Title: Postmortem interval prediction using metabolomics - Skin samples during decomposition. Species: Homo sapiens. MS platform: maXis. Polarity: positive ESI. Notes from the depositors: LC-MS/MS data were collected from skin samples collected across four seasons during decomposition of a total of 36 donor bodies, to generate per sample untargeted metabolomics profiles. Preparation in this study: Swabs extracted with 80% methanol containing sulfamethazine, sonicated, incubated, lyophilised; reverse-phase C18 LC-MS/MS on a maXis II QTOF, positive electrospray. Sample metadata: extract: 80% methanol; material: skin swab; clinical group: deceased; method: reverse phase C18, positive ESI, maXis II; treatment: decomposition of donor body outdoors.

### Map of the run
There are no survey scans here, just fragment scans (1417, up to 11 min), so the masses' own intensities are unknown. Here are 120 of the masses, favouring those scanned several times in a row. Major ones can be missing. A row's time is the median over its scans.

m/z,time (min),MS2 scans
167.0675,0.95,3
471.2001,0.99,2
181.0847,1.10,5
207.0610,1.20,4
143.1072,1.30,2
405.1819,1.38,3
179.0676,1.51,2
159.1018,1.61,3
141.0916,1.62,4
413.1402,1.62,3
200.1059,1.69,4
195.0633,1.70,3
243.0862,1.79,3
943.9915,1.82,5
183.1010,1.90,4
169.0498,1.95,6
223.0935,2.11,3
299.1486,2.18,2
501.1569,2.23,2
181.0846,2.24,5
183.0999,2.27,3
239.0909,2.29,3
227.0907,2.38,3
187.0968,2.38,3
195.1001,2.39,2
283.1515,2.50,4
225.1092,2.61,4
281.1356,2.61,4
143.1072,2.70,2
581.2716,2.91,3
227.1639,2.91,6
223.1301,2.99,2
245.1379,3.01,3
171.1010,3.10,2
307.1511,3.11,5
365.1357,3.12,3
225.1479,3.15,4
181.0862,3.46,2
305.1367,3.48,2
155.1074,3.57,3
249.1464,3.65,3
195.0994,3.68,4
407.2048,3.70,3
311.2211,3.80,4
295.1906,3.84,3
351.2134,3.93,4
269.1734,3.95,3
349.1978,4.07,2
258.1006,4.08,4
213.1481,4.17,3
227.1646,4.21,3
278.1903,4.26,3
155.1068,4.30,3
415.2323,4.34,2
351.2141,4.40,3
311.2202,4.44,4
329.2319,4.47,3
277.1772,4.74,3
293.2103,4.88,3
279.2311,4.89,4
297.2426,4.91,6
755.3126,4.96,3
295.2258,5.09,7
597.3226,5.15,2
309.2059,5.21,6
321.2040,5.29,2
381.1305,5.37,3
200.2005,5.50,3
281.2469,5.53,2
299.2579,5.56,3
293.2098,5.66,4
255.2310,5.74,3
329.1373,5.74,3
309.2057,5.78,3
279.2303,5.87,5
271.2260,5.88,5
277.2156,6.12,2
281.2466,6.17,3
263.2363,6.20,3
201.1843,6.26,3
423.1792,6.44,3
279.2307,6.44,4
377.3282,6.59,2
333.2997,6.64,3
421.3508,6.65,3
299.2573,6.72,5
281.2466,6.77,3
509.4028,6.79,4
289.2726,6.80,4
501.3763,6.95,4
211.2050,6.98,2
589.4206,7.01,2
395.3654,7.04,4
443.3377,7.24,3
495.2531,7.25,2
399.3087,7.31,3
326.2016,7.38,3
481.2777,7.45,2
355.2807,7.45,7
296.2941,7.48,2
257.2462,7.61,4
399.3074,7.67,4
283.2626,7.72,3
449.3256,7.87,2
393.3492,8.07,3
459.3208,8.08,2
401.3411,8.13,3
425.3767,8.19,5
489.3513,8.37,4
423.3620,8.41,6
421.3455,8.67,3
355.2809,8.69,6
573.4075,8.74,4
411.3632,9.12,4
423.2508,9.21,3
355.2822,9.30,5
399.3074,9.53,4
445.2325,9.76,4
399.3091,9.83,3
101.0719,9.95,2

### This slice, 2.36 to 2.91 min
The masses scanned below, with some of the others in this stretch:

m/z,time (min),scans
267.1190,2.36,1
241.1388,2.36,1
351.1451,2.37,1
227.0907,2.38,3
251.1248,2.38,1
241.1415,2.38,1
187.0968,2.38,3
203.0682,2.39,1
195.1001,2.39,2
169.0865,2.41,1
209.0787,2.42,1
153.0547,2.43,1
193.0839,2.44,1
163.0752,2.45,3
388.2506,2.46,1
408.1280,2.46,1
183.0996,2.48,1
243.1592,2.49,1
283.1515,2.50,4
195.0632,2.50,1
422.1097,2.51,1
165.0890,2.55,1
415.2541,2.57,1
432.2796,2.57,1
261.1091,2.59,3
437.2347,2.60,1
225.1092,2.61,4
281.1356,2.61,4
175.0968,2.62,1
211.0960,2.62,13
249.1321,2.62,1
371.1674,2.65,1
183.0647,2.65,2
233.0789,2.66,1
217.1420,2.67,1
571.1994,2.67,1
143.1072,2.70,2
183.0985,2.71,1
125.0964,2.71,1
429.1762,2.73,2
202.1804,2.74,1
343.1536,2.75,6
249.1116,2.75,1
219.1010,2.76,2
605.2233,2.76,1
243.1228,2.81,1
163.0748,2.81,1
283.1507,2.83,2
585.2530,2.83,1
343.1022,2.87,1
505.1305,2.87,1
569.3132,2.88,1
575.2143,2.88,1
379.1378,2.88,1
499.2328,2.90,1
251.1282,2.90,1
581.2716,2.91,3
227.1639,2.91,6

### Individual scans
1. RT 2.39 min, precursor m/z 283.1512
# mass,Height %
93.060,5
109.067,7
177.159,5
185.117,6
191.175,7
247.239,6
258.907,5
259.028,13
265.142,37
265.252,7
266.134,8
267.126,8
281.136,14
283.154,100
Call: Best ion formula, uncertain: C15H23O5+. This scan alone may not settle the call.

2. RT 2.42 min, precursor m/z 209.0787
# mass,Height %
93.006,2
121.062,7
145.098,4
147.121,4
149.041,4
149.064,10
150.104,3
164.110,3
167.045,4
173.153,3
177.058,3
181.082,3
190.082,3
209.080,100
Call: Best ion formula, uncertain: C11H13O4+. This scan alone may not settle the call.

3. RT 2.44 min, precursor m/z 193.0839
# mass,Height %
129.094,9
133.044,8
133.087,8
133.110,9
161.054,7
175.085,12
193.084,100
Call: Best ion formula, uncertain: C11H13O3+. This scan alone may not settle the call.

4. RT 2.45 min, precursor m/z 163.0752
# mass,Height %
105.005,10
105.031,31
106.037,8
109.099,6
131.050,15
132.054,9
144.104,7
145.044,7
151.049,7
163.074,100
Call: The ion is C10H11O2+. This scan alone may not settle the call.

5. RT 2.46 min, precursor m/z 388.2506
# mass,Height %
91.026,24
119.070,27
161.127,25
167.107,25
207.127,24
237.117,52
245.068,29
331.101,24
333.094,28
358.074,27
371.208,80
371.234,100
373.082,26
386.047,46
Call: Best ion formula, uncertain: C16H38NO9+. This scan alone may not settle the call. Much of the strong signal is not assigned to this ion.

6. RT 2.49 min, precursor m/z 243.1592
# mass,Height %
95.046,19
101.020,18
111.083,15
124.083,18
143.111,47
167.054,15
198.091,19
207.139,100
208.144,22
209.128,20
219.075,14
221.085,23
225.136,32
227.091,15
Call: Best ion formula, uncertain: C13H23O4+. This scan alone may not settle the call. Much of the strong signal is not assigned to this ion.

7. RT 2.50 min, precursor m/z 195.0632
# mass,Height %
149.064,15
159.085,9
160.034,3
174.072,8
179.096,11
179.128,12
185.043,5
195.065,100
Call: Best ion formula, uncertain: C8H12NaO4+. Another ion of the same compound would help confirm this.

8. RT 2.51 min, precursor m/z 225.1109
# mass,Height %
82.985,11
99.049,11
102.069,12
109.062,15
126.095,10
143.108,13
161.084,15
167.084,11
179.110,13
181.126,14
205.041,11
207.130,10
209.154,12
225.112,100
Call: Best ion formula, uncertain: C12H17O4+. The call may need more than this one scan.

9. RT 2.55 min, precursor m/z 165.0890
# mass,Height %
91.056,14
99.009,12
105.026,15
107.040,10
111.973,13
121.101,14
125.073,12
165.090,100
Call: Best ion formula, uncertain: C10H13O2+. This scan alone may not settle the call.

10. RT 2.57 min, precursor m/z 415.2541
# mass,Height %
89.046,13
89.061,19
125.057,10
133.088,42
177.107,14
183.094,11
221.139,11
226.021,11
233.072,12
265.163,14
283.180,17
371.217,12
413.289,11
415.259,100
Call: The ion is C18H39O10+. This scan alone may not settle the call.

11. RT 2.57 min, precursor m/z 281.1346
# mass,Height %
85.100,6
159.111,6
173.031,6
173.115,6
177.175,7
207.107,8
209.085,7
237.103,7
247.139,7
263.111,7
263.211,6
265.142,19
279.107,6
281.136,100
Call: Best ion formula, uncertain: C13H22NaO5+. Another ion of the same compound would help confirm this.

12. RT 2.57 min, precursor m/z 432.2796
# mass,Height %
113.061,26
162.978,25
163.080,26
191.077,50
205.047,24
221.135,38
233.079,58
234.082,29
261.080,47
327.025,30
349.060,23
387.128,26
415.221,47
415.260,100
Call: The ion is C18H42NO10+. This scan alone may not settle the call. Much of the strong signal is not assigned to this ion.

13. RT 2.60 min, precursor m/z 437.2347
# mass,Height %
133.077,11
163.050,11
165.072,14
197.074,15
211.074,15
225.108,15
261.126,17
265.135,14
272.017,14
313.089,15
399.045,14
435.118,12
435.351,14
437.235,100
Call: Best ion formula, uncertain: C18H38NaO10+. Another ion of the same compound would help confirm this.

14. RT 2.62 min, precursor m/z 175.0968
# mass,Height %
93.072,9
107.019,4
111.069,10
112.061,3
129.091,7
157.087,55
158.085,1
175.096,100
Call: Likely formula C8H14O4 ([M+H]+, ion C8H15O4+). This scan alone may not settle the call. (p = 0.84).
Peak assignments: 175.096 = C8H15O4+ precursor; 157.087 = C8H13O3+ (loss of H2O); 129.091 = C7H13O2+ (loss of CH2O2)

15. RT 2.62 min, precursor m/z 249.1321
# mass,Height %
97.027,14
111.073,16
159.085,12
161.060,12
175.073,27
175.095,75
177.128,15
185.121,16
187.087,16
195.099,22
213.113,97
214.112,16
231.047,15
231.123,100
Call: A weak lead: MG 8:1;O2, C11H20O6, [M+H]+. This scan alone may not settle the call. (p = 0.50).
Peak assignments: 231.123 = C11H19O5+ (loss of H2O); 213.113 = C11H17O4+ (loss of 2 H2O); 175.095 = C8H15O4+ (loss of C3H6O2); 161.060 = C10H9O2+; 97.027 = C5H5O2+

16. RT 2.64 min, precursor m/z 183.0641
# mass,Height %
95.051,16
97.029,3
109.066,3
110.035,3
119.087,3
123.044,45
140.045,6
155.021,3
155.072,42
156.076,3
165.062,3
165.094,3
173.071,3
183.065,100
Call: Tentatively Syringaldehyde, COc1cc(C=O)cc(OC)c1O or a related isomer (C9H10O4, [M+H]+). (p = 0.61). Class: Phenols. This scan alone may not settle the call.
Ranked candidates for C9H10O4 [M+H]+: Syringaldehyde, COc1cc(C=O)cc(OC)c1O (23%); COC1=C(OC)C2OC2(C=O)C=C1 (6%); not listed (71%)
Peak assignments: 183.065 = C9H11O4+ precursor; 155.072 = C8H11O3+ (loss of CO); 123.044 = C7H7O2+ (loss of C2H4O2); 109.066 = C7H9O+ (loss of C2H2O3); 97.029 = C5H5O2+ (loss of C4H6O2)

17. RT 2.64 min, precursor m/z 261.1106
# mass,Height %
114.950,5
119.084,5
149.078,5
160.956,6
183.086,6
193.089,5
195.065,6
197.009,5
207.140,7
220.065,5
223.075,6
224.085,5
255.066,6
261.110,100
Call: The ion is C13H18NaO4+. Another ion of the same compound would help confirm this.

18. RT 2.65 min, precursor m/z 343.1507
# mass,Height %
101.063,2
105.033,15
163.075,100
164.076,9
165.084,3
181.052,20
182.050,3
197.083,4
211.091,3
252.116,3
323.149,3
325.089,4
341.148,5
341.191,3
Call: [M+H]+ of C20H22O5; probably Di(propylene glycol) dibenzoate, CC(COCC(C)OC(=O)c1ccccc1)OC(=O)c1ccccc1 or a near isomer. (p = 0.74).
Ranked candidates for C20H22O5 [M+H]+: Di(propylene glycol) dibenzoate, CC(COCC(C)OC(=O)c1ccccc1)OC(=O)c1ccccc1 (43%); 2-(2-benzoyloxypropoxy)propyl benzoate, CC(COC(=O)c1ccccc1)OCC(C)OC(=O)c1ccccc1 (6%); not listed (51%)
Peak assignments: 163.075 = C10H11O2+ (loss of C10H12O3); 105.033 = C7H5O+

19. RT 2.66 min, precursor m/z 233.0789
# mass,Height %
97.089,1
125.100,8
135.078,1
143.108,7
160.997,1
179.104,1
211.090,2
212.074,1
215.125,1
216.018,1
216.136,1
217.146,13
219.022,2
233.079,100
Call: Best ion formula, uncertain: C11H14NaO4+. This scan alone may not settle the call.

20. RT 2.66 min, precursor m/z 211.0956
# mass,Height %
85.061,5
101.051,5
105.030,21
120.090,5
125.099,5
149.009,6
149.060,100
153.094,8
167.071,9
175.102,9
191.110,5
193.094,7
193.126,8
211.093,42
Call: Best ion formula, uncertain: C11H15O4+. (p = 0.58).
Ranked candidates for C11H14O4 [M+H]+: 2-(2-Hydroxyethoxy)ethyl benzoate, O=C(OCCOCCO)c1ccccc1 (38%); not listed (62%)
Peak assignments: 167.071 = C9H11O3+ (loss of C2H4O); 149.060 = C9H9O2+ (loss of C2H6O2)

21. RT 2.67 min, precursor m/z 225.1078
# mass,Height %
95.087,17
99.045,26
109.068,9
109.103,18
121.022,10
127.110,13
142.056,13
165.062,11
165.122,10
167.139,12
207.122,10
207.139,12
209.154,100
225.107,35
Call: Fragments with one fitting formula: 95.087 C7H11+. No formula scored well. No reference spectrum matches.

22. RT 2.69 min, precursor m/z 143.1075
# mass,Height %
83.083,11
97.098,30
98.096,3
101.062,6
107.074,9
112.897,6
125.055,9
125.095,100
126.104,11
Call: Candidate ion formulas, none certain: C8H15O2+, score 0.65. The first would be C8H14O2 as [M+H]+. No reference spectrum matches.

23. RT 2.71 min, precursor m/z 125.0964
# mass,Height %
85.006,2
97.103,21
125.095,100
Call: The ion is C8H13O+. This scan alone may not settle the call. (p = 0.91).
Ranked candidates: ethyl 3-hexenoate, CCC=CCC(=O)OCC as [M+H-H2O]+ (26%); 2-methyl-1-(1-methylcyclopropyl)prop-2-en-1-one, C=C(C)C(=O)C1(C)CC1 as [M+H]+ (4%); not listed (70%)
Peak assignments: 125.095 = C8H13O+ precursor; 97.103 = C7H13+ (loss of CO)

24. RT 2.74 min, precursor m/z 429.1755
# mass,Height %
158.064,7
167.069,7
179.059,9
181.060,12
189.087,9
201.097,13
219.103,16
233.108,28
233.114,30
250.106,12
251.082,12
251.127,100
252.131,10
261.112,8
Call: Candidate ion formulas, none certain: C21H25N4O6+, score 0.13. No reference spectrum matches.

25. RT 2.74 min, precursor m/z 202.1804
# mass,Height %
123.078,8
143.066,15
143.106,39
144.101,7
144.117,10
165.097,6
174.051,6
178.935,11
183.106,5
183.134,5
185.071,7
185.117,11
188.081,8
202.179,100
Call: The ion is C11H24NO2+. This scan alone may not settle the call.

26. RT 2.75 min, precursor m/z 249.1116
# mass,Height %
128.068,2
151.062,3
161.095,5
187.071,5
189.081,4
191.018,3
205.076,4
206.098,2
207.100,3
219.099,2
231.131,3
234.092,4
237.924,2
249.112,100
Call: Best ion formula, uncertain: C14H17O4+. This scan alone may not settle the call.

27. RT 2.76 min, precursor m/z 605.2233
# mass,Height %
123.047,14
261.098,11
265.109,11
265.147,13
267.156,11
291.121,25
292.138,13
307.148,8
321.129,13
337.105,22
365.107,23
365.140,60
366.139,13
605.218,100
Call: Tentatively Lyoniresinol 9'-glucoside, COc1cc(C2c3c(cc(OC)c(O)c3OC)CC(CO)C2COC2OC(CO)C(O)C(O)C2O)cc(OC)c1O or a related isomer (C28H38O13, [M+Na]+). This scan alone may not settle the call. (p = 0.52).
Peak assignments: 605.218 = C28H38NaO13+ precursor; 337.105 = C18H18NaO5+; 267.156 = C13H24NaO4+; 265.109 = C14H17O5+; 261.098 = C11H17O7+

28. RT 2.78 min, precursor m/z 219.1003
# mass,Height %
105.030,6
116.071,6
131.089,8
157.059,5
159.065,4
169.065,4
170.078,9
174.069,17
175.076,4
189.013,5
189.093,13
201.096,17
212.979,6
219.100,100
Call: The ion is C13H15O3+. This scan alone may not settle the call.

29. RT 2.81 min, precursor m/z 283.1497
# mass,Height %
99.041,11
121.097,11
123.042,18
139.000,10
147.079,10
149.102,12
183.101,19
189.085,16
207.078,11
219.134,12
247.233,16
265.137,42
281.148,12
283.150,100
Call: Losses from the precursor: CH2O2 + H2O to 219.134, C6H10O5 to 121.097. No formula scored well. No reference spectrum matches.

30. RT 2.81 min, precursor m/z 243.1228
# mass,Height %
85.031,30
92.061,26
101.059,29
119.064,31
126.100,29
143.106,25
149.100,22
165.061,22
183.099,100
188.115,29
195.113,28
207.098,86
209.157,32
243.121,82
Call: Best ion formula, uncertain: C12H19O5+. This scan alone may not settle the call. Much of the strong signal is not assigned to this ion.

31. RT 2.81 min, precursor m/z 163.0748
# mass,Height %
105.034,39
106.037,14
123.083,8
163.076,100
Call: The ion is C10H11O2+. This scan alone may not settle the call. (p = 0.98).
Ranked candidates for C10H10O2 [M+H]+: Benzoylacetone, CC(=O)CC(=O)c1ccccc1 (45%); Allyl benzoate, C=CCOC(=O)c1ccccc1 (12%); not listed (43%)
Peak assignments: 163.076 = C10H11O2+ precursor; 105.034 = C7H5O+ (loss of C3H6O)

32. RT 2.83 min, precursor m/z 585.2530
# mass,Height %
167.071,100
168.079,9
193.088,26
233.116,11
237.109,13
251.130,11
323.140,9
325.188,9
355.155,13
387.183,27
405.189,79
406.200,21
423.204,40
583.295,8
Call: Likely formula C28H40O13 ([M+H]+, ion C28H41O13+). (p = 0.71).
Ranked candidates for C28H40O13 [M+H]+: COc1cc(CC(CO)C(COC2OC(CO)C(O)C(O)C2O)Cc2cc(OC)c(O)c(OC)c2)cc(OC)c1O (29%); COc1cc(CC(CO)C(CO)Cc2cc(OC)c(OC3OC(CO)C(O)C(O)C3O)c(OC)c2)cc(OC)c1O (8%); not listed (63%)
Peak assignments: 423.204 = C22H31O8+ (loss of C6H10O5); 405.189 = C22H29O7+ (loss of C6H12O6); 325.188 = C14H29O8+; 251.130 = C14H19O4+; 233.116 = C14H17O3+; 193.088 = C11H13O3+; 167.071 = C9H11O3+

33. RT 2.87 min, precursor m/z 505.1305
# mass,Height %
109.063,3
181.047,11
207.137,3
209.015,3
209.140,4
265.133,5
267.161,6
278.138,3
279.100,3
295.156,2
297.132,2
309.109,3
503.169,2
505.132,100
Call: Likely formula C22H26O12 ([M+Na]+, ion C22H26NaO12+). Another ion of the same compound would help confirm this. (p = 0.82).
Peak assignments: 505.132 = C22H26NaO12+ precursor; 309.109 = C17H18NaO4+ (loss of C5H8O8); 295.156 = C16H23O5+; 267.161 = C15H23O4+; 181.047 = C7H10NaO4+

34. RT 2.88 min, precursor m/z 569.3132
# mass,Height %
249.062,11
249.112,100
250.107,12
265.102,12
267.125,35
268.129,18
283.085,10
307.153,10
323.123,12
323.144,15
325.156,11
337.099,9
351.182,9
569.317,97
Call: [M+Na]+ of C24H50O13, probably dodecaethylene glycol, OCCOCCOCCOCCOCCOCCOCCOCCOCCOCCOCCOCCO. (p = 0.71). Class: Organooxygen compounds. Another ion of the same compound would help confirm this.
Peak assignments: 569.317 = C24H50NaO13+ precursor; 337.099 = C9H21O13+; 267.125 = C14H19O5+; 249.062 = C9H13O8+

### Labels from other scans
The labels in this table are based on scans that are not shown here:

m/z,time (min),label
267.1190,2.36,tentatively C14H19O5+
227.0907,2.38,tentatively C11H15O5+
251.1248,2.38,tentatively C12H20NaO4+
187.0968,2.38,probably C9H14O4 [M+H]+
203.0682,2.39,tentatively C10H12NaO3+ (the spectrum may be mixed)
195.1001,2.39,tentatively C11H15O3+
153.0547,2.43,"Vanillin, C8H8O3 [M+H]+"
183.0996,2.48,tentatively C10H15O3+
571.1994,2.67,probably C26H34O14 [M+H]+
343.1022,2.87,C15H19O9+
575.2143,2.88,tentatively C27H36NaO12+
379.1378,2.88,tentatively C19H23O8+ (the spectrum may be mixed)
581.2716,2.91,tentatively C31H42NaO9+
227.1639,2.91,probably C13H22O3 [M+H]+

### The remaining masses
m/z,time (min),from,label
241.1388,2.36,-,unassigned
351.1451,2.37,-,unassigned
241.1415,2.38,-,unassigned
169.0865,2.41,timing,probably [M+H-H2O]+ of the molecule that gives 187.0968 (C9H14O4)
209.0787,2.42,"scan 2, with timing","tentatively C11H13O4+, though it may just be [M+Na]+ of the molecule that gives 187.0968 (C9H14O4)"
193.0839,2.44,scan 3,tentatively C11H13O3+
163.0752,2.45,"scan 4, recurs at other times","probably C10H11O2+ (perhaps background, or a peak's tail)"
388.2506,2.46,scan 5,tentatively C16H38NO9+ (the spectrum may be mixed)
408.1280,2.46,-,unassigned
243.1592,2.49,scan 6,tentatively C13H23O4+ (the spectrum may be mixed)
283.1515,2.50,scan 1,tentatively C15H23O5+
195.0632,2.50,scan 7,tentatively C8H12NaO4+
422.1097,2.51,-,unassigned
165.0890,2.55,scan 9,tentatively C10H13O2+
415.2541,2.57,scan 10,probably C18H39O10+
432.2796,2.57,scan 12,probably C18H42NO10+ (the spectrum may be mixed)
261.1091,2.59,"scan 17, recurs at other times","probably C13H18NaO4+ (perhaps background, or a peak's tail)"
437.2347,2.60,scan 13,tentatively C18H38NaO10+
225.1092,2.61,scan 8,tentatively C12H17O4+
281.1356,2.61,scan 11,tentatively C13H22NaO5+
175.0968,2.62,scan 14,probably C8H14O4 [M+H]+
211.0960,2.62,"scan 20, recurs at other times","tentatively C11H15O4+ (perhaps background, or a peak's tail)"
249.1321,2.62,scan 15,"tentatively MG 8:1;O2, C11H20O6 [M+H]+"
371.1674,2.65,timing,probably [2M+Na]+ of the molecule that gives 175.0968 (C8H14O4)
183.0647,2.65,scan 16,"tentatively Syringaldehyde or an isomer, C9H10O4 [M+H]+"
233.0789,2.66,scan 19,tentatively C11H14NaO4+
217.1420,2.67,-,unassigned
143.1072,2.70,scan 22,unassigned
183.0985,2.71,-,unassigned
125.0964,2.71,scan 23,probably C8H13O+
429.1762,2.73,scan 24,unassigned
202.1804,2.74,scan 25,probably C11H24NO2+
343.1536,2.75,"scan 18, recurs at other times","likely Di(propylene glycol) dibenzoate or an isomer, C20H22O5 [M+H]+, usually a lab contaminant (perhaps background, or a peak's tail)"
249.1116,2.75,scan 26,tentatively C14H17O4+
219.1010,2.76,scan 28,probably C13H15O3+
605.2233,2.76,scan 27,"tentatively Lyoniresinol 9'-glucoside or an isomer, C28H38O13 [M+Na]+"
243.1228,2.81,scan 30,tentatively C12H19O5+ (the spectrum may be mixed)
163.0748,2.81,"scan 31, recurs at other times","probably C10H11O2+ (perhaps background, or a peak's tail)"
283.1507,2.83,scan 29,unassigned
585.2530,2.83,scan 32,probably C28H40O13 [M+H]+
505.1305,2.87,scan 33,probably C22H26O12 [M+Na]+
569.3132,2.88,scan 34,"likely dodecaethylene glycol, C24H50O13 [M+Na]+, usually a lab contaminant"
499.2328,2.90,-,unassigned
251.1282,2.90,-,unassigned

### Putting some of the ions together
- At 2.38 min, 2 masses probably come from one molecule, C9H14O4: 187.0968 [M+H]+ and 169.0865 [M+H-H2O]+.
- At 2.62 min, 2 masses probably come from one molecule, C8H14O4: 175.0968 [M+H]+ and 371.1674 [2M+Na]+.